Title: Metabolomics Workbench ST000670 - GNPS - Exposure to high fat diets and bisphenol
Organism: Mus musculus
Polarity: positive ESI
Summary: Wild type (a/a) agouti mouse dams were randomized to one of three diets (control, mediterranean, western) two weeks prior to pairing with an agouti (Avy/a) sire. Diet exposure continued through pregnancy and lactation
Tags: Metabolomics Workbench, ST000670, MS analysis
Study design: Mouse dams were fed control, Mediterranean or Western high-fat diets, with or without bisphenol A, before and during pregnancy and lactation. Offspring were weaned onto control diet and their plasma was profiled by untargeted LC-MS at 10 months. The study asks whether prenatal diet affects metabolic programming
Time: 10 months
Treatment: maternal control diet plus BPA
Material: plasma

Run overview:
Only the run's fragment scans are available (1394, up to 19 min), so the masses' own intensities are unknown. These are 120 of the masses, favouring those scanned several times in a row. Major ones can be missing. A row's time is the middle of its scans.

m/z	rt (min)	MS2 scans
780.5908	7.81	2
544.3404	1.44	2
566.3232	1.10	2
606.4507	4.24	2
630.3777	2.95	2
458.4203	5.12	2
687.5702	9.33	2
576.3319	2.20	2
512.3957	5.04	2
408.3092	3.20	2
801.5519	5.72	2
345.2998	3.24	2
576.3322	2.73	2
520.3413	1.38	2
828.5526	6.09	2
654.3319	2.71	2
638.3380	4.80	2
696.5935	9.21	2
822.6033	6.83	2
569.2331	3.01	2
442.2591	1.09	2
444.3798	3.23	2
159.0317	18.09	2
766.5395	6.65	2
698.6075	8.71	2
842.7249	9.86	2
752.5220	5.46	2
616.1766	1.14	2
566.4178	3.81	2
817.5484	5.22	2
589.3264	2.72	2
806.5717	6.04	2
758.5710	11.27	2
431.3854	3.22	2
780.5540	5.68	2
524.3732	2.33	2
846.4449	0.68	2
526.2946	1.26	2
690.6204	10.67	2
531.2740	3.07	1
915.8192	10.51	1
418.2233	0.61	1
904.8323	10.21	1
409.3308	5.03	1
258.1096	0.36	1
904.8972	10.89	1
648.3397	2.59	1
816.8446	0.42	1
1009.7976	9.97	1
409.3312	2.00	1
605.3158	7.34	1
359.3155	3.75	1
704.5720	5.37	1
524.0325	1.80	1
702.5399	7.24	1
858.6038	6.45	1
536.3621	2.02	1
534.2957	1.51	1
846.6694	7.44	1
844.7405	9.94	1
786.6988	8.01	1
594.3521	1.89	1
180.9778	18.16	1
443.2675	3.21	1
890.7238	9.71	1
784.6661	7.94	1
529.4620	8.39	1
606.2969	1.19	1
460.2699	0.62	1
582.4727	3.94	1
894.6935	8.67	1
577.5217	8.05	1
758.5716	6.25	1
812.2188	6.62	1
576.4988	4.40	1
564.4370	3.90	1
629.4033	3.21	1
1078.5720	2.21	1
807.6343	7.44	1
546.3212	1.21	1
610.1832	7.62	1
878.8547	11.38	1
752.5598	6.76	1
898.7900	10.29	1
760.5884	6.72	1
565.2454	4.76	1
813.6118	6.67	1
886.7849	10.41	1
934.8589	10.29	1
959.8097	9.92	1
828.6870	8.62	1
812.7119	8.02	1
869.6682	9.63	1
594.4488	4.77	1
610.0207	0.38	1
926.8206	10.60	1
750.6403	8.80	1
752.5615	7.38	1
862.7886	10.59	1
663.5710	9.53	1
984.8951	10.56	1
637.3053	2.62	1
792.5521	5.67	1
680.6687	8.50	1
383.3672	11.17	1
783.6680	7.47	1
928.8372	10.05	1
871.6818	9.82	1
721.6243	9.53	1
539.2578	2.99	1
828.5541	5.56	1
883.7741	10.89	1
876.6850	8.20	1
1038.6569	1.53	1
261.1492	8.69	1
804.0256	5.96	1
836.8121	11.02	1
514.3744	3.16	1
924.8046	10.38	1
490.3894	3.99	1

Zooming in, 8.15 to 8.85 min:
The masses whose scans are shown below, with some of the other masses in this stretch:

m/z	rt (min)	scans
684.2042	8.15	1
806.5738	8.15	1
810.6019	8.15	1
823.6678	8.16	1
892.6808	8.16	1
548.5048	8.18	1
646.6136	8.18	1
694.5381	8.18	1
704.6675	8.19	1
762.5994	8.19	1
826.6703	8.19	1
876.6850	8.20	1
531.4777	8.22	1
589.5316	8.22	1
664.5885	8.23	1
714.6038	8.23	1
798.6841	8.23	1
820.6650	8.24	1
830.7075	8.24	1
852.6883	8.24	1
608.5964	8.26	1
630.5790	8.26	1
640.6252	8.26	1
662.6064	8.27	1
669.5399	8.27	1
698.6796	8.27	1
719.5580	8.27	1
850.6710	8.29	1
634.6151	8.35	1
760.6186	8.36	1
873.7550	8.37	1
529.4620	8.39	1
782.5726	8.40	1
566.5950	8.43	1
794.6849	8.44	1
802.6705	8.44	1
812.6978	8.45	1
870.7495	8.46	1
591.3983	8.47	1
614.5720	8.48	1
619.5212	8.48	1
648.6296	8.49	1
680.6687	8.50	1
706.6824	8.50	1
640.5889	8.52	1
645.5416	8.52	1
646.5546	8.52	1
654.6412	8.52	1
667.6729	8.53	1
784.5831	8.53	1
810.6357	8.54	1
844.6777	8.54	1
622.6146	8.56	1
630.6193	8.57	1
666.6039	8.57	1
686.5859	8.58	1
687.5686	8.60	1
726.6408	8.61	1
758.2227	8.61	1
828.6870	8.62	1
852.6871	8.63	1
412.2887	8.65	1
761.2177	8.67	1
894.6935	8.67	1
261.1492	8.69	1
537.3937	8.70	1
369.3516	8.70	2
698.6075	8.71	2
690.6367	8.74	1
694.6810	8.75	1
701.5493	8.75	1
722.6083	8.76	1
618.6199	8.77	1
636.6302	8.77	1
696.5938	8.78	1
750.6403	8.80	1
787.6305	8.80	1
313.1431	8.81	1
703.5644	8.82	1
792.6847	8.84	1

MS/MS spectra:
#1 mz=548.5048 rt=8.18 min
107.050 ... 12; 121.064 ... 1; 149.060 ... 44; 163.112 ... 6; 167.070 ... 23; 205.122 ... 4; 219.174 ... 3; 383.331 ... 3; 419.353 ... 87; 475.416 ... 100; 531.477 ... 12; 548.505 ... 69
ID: Likely Irganox 1076, CCCCCCCCCCCCCCCCCCOC(=O)CCc1cc(C(C)(C)C)c(O)c(C(C)(C)C)c1 or a close isomer (C35H62O3, [M+NH4]+). (p = 0.77). Likely class: Fatty Acyls.
Annotated peaks:
  107.050: C7H7O+
  149.060: C9H9O2+
  163.112: C11H15O+
  167.070: C9H11O3+
  419.353: C27H47O3+
  475.416: C31H55O3+
  531.477: C35H63O3+
  548.505: precursor

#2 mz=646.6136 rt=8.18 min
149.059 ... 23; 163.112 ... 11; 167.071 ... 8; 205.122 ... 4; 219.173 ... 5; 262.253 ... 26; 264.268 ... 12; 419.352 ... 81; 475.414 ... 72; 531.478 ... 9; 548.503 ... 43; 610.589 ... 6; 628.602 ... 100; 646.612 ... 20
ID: Ion formula probably C42H80NO3+. (p = 0.88).
Annotated peaks:
  149.059: C9H9O2+
  163.112: C11H15O+
  167.071: C9H11O3+
  219.173: C15H23O+
  262.253: C18H32N+
  264.268: C18H34N+
  419.352: C27H47O3+
  475.414: C31H55O3+
  531.478: C35H63O3+
  548.503: C35H66NO3+
  610.589: C42H76NO+
  628.602: C42H78NO2+
  646.612: precursor

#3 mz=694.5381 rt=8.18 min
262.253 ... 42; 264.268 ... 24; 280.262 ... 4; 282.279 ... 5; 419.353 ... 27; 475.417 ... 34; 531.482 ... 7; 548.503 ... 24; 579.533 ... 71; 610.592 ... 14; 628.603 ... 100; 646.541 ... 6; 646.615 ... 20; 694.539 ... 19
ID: Ion formula probably C37H77NO8P+. This scan alone may not settle the call.

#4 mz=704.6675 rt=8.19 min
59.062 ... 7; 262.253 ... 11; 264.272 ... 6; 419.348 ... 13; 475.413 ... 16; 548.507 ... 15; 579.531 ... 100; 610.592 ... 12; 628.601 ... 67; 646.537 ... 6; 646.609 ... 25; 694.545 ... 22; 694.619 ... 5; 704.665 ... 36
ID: Fragments with one fitting formula: 59.062 C2H7N2+. Formula candidates: C44H86N3O3+, score 0.13. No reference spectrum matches.

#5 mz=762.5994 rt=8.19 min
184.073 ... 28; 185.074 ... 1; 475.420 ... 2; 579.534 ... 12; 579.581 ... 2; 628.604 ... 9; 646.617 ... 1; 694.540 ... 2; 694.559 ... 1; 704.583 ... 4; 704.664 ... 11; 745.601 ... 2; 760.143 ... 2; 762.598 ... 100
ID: [M+H]+ of PC 34:0, C42H84NO8P (rule-based lipid annotation).
Annotated peaks:
  184.073: C5H15NO4P+
  579.534: C37H71O4+
  694.540: C37H77NO8P+
  762.598: precursor

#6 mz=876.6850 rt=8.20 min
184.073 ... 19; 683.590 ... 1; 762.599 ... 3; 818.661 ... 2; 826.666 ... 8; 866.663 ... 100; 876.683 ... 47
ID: Ion formula probably C52H95NO7P+. Some main peaks are unassigned, so the spectrum may be mixed.

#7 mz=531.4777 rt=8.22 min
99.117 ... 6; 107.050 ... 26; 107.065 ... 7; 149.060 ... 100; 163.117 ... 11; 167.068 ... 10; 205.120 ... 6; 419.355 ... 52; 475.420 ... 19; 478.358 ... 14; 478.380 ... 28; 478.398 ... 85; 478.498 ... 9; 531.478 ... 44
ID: Comes out with scan 1, and together they fit one molecule, C35H62O3, as [M+NH4]+ there and [M+H]+ here. Likely Irganox 1076, CCCCCCCCCCCCCCCCCCOC(=O)CCc1cc(C(C)(C)C)c(O)c(C(C)(C)C)c1 or a close isomer (C35H62O3, [M+H]+). (p = 0.71). Likely class: Fatty Acyls. This scan alone may not settle the call.
Annotated peaks:
  99.117: C7H15+
  107.050: C7H7O+
  149.060: C9H9O2+
  419.355: C27H47O3+
  531.478: precursor

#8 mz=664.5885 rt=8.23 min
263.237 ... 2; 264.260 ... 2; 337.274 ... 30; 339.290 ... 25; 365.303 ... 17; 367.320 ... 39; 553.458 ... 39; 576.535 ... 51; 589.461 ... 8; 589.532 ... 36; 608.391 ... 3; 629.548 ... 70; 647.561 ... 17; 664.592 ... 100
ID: Ion formula C41H78NO5+; adduct and structure open. (p = 1.00). Likely class: Glycerolipids.
Annotated peaks:
  337.274: C21H37O3+
  339.290: C21H39O3+
  365.303: C23H41O3+
  367.320: C23H43O3+
  576.535: C37H70NO3+
  629.548: C41H73O4+
  647.561: C41H75O5+
  664.592: precursor

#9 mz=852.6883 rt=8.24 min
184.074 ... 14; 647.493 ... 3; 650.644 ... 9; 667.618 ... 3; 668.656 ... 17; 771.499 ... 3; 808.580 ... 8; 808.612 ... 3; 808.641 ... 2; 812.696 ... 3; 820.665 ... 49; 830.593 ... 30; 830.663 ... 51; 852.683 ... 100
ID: Ion formula probably C48H95NNaO9+. Another ion of the same compound would help confirm this.

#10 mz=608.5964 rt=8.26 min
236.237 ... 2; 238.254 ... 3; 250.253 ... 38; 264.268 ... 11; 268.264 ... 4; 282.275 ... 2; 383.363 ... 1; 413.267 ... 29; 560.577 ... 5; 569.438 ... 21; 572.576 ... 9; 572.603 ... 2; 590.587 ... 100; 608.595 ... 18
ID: Ion formula C39H78NO3+; adduct and structure open. (p = 1.00). Likely class: Sphingolipids.
Annotated peaks:
  250.253: C17H32N+
  264.268: C18H34N+
  268.264: C17H34NO+
  560.577: C38H74NO+
  572.576: C39H74NO+
  590.587: C39H76NO2+
  608.595: precursor

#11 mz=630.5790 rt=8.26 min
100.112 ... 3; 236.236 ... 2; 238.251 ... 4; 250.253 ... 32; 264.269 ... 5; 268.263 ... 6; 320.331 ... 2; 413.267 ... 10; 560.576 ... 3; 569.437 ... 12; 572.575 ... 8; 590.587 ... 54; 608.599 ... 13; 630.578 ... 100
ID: Ion C39H77NNaO3+, likely [M+Na]+ of C39H77NO3; structure open. (p = 0.95). Likely class: Sphingolipids.
Annotated peaks:
  100.112: C6H14N+
  250.253: C17H32N+
  264.269: C18H34N+
  268.263: C17H34NO+
  630.578: precursor

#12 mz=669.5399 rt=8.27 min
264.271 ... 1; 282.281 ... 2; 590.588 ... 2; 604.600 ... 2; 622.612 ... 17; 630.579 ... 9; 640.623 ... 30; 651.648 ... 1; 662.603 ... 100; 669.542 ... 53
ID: Reads as inorganic or metal-containing ion. This scan alone may not settle the call. (p = 0.78)

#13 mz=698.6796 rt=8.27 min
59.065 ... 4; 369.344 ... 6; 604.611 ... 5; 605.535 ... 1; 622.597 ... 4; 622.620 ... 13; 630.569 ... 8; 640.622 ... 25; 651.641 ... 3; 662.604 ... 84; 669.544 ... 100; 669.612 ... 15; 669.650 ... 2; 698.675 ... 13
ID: Reads as inorganic or metal-containing ion. (p = 0.80)

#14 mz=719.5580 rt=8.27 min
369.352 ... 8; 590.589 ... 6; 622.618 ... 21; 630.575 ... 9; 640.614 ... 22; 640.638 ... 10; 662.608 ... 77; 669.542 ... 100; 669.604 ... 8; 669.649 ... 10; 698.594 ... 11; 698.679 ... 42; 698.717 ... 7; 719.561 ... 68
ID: Ion formula probably C45H76NaO5+. Another ion of the same compound would help confirm this. Some main peaks are unassigned, so the spectrum may be mixed.

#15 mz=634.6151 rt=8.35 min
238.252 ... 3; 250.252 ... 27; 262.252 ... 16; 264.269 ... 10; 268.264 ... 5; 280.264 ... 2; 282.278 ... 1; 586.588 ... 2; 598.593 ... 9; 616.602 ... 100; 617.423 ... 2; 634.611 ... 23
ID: Ion C41H80NO3+, likely [M+H]+ of C41H79NO3; structure open. (p = 0.99).
Annotated peaks:
  250.252: C17H32N+
  262.252: C18H32N+
  264.269: C18H34N+
  268.264: C17H34NO+
  598.593: C41H76NO+
  616.602: C41H78NO2+
  634.611: precursor

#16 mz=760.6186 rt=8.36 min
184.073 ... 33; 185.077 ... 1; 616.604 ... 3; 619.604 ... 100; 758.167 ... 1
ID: Ion formula C43H87NO7P+; adduct and structure open. (p = 0.96).
Annotated peaks:
  184.073: C5H15NO4P+
  619.604: C41H79O3+

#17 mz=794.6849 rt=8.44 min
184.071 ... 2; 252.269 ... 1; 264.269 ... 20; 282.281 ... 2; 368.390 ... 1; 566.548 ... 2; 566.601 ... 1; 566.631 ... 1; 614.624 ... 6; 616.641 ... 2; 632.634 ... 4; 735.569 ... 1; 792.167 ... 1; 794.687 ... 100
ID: Ion C48H92NO7+, likely [M+H-H2O]+ of C48H93NO8; structure open. (p = 0.96). Likely class: Sphingolipids.
Annotated peaks:
  252.269: C17H34N+
  264.269: C18H34N+
  282.281: C18H36NO+
  368.390: C24H50NO+
  566.548: C36H72NO3+
  614.624: C42H80NO+
  616.641: C42H82NO+
  632.634: C42H82NO2+
  794.687: precursor

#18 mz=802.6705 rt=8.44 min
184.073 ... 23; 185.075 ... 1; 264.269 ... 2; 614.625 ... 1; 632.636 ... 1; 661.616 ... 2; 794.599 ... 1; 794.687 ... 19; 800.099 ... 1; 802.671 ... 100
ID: Level 3: PC O-38:1 | C46H92NO7P | [M+H]+.
Annotated peaks:
  184.073: C5H15NO4P+
  264.269: C18H34N+
  614.625: C42H80NO+
  661.616: C43H81O4+
  802.671: precursor

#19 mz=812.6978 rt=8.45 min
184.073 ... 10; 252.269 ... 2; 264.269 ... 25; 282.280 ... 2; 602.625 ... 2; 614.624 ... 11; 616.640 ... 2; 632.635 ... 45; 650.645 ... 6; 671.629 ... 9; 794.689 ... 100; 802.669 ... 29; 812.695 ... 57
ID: Appears at about the same time as scan 17, and the two masses fit one molecule, C48H93NO8, as [M+H-H2O]+ there and [M+H]+ here. That would make the ion C48H94NO8+.
Annotated peaks:
  264.269: C18H34N+
  614.624: C42H80NO+
  632.635: C42H82NO2+
  650.645: C42H84NO3+
  671.629: C45H83O3+
  794.689: C48H92NO7+
  812.695: precursor

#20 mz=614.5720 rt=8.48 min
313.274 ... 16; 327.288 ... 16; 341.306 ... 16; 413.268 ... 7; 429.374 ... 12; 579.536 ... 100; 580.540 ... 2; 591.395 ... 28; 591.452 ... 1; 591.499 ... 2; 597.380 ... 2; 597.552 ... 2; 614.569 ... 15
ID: Ion formula probably C37H76NO5+.
Annotated peaks:
  313.274: C19H37O3+
  327.288: C20H39O3+
  341.306: C21H41O3+
  579.536: C37H71O4+
  614.569: precursor

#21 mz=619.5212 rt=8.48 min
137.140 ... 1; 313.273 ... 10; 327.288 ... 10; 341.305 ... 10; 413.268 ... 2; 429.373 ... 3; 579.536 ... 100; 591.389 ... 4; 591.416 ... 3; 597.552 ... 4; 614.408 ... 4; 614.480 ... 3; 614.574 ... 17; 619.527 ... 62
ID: Reads as inorganic or metal-containing ion. (p = 0.80)

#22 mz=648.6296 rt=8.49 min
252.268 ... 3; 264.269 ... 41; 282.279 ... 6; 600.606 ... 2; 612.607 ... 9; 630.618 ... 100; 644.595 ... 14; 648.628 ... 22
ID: [M+H]+ of Cer 18:1;O2/24:1, C42H81NO3 (rule-based lipid annotation).
Annotated peaks:
  264.269: C18H34N+
  282.279: C18H36NO+
  612.607: C42H78NO+
  630.618: C42H80NO2+
  648.628: precursor

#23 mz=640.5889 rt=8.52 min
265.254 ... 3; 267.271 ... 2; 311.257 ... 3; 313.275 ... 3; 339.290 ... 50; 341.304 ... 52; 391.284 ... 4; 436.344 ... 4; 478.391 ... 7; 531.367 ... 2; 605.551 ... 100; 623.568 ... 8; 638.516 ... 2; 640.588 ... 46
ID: diacylglycerol; DG 18:0_18:1; C39H74O5; [M+NH4]+.
Annotated peaks:
  339.290: C21H39O3+
  341.304: C21H41O3+
  605.551: C39H73O4+
  640.588: precursor

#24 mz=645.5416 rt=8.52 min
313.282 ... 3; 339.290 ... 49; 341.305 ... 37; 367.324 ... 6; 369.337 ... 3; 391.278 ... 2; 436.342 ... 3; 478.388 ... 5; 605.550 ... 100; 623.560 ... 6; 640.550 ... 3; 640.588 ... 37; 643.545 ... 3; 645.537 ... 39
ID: Appears at about the same time as scan 23, and the two masses fit one molecule, C39H74O5, as [M+NH4]+ there and [M+Na]+ here. That would make the ion C39H74NaO5+.
Annotated peaks:
  341.305: C21H41O3+
  645.537: precursor

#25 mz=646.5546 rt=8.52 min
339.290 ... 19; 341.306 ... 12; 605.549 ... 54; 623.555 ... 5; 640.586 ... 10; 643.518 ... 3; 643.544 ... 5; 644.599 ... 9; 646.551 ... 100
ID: Formula candidates: C44H72NO2+, score 0.09. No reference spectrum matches.

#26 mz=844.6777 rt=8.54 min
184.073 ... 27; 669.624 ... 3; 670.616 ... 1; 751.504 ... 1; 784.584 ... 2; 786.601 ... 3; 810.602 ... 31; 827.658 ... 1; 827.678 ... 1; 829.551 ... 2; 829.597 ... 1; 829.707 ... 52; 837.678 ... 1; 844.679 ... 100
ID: [M+H]+ of PC 40:1, C48H94NO8P (rule-based lipid annotation).
Annotated peaks:
  184.073: C5H15NO4P+
  669.624: C45H81O3+
  786.601: C44H85NO8P+
  844.679: precursor

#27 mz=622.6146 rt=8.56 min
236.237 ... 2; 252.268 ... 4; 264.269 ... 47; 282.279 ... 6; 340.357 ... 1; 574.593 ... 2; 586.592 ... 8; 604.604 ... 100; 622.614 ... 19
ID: The fragments point to ceramide: Cer 18:1;O2/22:0, C40H79NO3, [M+H]+.
Annotated peaks:
  264.269: C18H34N+
  282.279: C18H36NO+
  586.592: C40H76NO+
  604.604: C40H78NO2+
  622.614: precursor

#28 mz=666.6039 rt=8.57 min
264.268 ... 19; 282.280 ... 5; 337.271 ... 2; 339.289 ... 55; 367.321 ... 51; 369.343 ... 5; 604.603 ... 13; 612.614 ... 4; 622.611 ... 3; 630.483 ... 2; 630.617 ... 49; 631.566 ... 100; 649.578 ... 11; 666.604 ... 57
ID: [M+NH4]+ of DG 18:1_20:1, C41H76O5 (rule-based lipid annotation).
Annotated peaks:
  264.268: C18H34N+
  282.280: C18H36NO+
  339.289: C21H39O3+
  367.321: C23H43O3+
  604.603: C40H78NO2+
  631.566: C41H75O4+
  649.578: C41H77O5+
  666.604: precursor

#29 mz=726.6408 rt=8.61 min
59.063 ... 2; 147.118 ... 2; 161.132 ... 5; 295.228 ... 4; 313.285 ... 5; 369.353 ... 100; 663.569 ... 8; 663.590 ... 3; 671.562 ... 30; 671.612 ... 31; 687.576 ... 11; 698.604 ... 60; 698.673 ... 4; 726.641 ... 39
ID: Ion formula probably C47H84NO4+. (p = 0.61).
Annotated peaks:
  161.132: C12H17+
  295.228: C18H31O3+
  369.353: C27H45+
  663.569: C45H75O3+
  698.604: C45H80NO4+
  726.641: precursor

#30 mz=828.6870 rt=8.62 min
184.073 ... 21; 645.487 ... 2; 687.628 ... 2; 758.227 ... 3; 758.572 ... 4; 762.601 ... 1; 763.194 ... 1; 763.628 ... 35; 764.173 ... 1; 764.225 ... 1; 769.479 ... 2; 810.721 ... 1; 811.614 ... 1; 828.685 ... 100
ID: ether phosphatidylcholine; PC O-40:2; C48H94NO7P; [M+H]+.
Annotated peaks:
  184.073: C5H15NO4P+
  645.487: C36H70O7P+
  687.628: C45H83O4+
  828.685: precursor

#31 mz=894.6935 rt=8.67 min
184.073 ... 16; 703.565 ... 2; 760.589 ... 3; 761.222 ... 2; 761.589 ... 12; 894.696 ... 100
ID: Level 3: PC 44:4 | C52H96NO8P | [M+H]+.
Annotated peaks:
  184.073: C5H15NO4P+
  703.565: C40H80O7P+
  760.589: C42H83NO8P+
  894.696: precursor

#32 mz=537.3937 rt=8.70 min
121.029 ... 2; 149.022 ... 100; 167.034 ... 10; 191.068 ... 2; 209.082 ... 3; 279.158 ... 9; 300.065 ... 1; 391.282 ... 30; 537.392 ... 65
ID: Ion formula C35H53O4+; adduct and structure open. (p = 0.97).
Annotated peaks:
  149.022: C8H5O3+
  167.034: C8H7O4+
  279.158: C16H23O4+
  391.282: C24H39O4+
  537.392: precursor

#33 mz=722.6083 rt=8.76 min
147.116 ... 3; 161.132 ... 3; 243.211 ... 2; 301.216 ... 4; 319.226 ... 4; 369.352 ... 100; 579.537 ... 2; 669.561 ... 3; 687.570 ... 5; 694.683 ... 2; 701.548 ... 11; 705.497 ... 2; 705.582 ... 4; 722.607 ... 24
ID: Lipid CE 20:4;O2 (C47H76O4, [M+NH4]+); chains and positions are not fixed. (p = 0.92).
Annotated peaks:
  369.352: C27H45+
  687.570: C47H75O3+
  722.607: precursor

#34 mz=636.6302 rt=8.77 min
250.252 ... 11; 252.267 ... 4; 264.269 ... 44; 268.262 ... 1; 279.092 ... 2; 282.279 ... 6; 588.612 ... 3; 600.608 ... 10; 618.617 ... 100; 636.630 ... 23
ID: Level 3: Cer 18:1;O2/23:0 | C41H81NO3 | [M+H]+.
Annotated peaks:
  250.252: C17H32N+
  252.267: C17H34N+
  264.269: C18H34N+
  282.279: C18H36NO+
  600.608: C41H78NO+
  618.617: C41H80NO2+
  636.630: precursor

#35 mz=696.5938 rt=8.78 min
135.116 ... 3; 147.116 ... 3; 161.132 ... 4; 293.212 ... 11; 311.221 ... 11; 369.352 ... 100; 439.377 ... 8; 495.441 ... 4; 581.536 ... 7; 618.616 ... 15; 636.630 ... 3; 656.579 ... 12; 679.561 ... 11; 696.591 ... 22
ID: Ion C45H78NO4+, likely [M+NH4]+ of C45H74O4; structure open. (p = 0.96). Likely class: Steroids and steroid derivatives.
Annotated peaks:
  293.212: C18H29O3+
  311.221: C18H31O4+
  369.352: C27H45+
  439.377: C27H51O4+
  495.441: C31H59O4+
  656.579: C43H76O4+•
  679.561: C45H75O4+
  696.591: precursor

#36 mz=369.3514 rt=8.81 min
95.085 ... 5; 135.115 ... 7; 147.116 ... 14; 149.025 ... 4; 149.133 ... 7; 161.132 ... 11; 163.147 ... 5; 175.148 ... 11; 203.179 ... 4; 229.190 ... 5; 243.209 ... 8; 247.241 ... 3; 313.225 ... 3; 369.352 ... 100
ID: Ion formula C27H45+; adduct and structure open. (p = 1.00). Likely class: Steroids and steroid derivatives.
Annotated peaks:
  95.085: C7H11+
  147.116: C11H15+
  149.133: C11H17+
  161.132: C12H17+
  163.147: C12H19+
  175.148: C13H19+
  203.179: C15H23+
  243.209: C18H27+
  247.241: C18H31+
  369.352: precursor

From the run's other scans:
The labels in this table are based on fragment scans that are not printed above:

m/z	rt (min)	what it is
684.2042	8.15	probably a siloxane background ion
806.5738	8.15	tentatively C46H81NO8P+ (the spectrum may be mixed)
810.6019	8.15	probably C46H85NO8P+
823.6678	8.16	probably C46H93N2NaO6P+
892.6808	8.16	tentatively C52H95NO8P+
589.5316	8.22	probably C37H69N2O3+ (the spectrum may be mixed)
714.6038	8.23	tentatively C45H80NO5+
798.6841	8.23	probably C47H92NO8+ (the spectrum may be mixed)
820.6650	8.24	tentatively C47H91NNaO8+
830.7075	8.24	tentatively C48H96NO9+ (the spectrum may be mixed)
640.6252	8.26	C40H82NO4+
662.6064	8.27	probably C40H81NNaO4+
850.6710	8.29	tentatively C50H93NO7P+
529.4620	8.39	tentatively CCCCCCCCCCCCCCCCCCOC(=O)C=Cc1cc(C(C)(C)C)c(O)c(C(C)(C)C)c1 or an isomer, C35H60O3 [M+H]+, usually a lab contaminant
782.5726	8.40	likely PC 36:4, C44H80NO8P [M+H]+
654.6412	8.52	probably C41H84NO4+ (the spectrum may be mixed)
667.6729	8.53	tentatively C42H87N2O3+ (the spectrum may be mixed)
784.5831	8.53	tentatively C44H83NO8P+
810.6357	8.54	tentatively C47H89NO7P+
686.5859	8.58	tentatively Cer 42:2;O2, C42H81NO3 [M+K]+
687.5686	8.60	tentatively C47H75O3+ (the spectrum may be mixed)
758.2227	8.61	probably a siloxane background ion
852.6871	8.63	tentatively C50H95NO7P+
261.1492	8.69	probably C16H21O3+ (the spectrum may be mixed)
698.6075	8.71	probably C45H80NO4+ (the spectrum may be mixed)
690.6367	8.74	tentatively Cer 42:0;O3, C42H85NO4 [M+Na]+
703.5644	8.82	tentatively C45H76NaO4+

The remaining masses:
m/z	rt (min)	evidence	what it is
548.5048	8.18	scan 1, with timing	probably [M+NH4]+ of the molecule that gives 531.4777 (likely Irganox 1076 or an isomer), usually a lab contaminant
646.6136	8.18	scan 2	tentatively C42H80NO3+
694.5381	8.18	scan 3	tentatively C37H77NO8P+
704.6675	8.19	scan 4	not assigned
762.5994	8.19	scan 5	PC 34:0, C42H84NO8P [M+H]+
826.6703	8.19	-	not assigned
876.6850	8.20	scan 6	tentatively C52H95NO7P+ (the spectrum may be mixed)
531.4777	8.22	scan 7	likely Irganox 1076 or an isomer, C35H62O3 [M+H]+, usually a lab contaminant
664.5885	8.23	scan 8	C41H78NO5+
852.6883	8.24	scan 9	tentatively C48H95NNaO9+
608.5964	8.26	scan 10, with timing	probably [M+H]+ of the molecule that gives 630.5790 (C39H77NO3)
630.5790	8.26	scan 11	probably C39H77NO3 [M+Na]+
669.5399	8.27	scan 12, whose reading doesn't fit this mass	not assigned
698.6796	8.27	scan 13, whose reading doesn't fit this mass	not assigned
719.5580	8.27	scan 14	tentatively C45H76NaO5+ (the spectrum may be mixed)
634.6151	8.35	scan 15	probably C41H79NO3 [M+H]+
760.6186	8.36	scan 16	C43H87NO7P+
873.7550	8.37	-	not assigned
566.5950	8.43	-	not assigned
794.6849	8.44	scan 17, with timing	probably [M+H-H2O]+ of the molecule that gives 812.6978 (C48H93NO8)
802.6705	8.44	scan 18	PC O-38:1, C46H92NO7P [M+H]+
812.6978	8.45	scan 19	probably C48H93NO8 [M+H]+
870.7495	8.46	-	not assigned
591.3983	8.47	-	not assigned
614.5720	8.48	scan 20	tentatively C37H76NO5+
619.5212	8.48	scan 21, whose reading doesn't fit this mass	not assigned
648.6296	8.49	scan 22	Cer 18:1;O2/24:1, C42H81NO3 [M+H]+
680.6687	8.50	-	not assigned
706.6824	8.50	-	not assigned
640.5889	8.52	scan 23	DG 18:0_18:1, C39H74O5 [M+NH4]+
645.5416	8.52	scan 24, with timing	probably [M+Na]+ of the molecule that gives 640.5889 (DG 18:0_18:1)
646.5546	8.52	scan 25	not assigned
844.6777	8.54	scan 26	PC 40:1, C48H94NO8P [M+H]+
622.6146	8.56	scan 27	Cer 18:1;O2/22:0, C40H79NO3 [M+H]+
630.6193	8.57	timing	probably [M+H-H2O]+ of the molecule that gives 648.6296 (Cer 18:1;O2/24:1)
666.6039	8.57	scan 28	DG 18:1_20:1, C41H76O5 [M+NH4]+
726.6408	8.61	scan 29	tentatively C47H84NO4+
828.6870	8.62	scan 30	PC O-40:2, C48H94NO7P [M+H]+
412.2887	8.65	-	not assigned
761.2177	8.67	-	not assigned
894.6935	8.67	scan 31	PC 44:4, C52H96NO8P [M+H]+
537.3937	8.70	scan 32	C35H53O4+
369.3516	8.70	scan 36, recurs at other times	C27H45+ (perhaps background, or a peak's tail)
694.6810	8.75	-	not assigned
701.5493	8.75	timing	probably [M+Na]+ of the molecule that gives 696.5938 (C45H74O4)
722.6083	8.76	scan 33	CE 20:4;O2, C47H76O4 [M+NH4]+
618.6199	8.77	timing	probably [M+H-H2O]+ of the molecule that gives 636.6302 (Cer 18:1;O2/23:0)
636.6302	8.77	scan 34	Cer 18:1;O2/23:0, C41H81NO3 [M+H]+
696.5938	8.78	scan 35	probably C45H74O4 [M+NH4]+
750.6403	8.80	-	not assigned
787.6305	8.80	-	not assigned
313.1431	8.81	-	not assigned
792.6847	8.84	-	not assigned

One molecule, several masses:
- At 8.22 min, 2 masses probably come from one molecule, likely Irganox 1076 or an isomer (C35H62O3), usually a lab contaminant: 531.4777 [M+H]+ and 548.5048 [M+NH4]+.
- At 8.26 min, 2 masses probably come from one molecule, C39H77NO3: 630.5790 [M+Na]+ and 608.5964 [M+H]+.
- At 8.45 min, 2 masses probably come from one molecule, C48H93NO8: 812.6978 [M+H]+ and 794.6849 [M+H-H2O]+.
- At 8.49 min, 2 masses probably come from one molecule, Cer 18:1;O2/24:1 (C42H81NO3): 648.6296 [M+H]+ and 630.6193 [M+H-H2O]+.
- At 8.52 min, 2 masses probably come from one molecule, DG 18:0_18:1 (C39H74O5): 640.5889 [M+NH4]+ and 645.5416 [M+Na]+.
- At 8.77 min, 2 masses probably come from one molecule, Cer 18:1;O2/23:0 (C41H81NO3): 636.6302 [M+H]+ and 618.6199 [M+H-H2O]+.
- At 8.78 min, 2 masses probably come from one molecule, C45H74O4: 696.5938 [M+NH4]+ and 701.5493 [M+Na]+.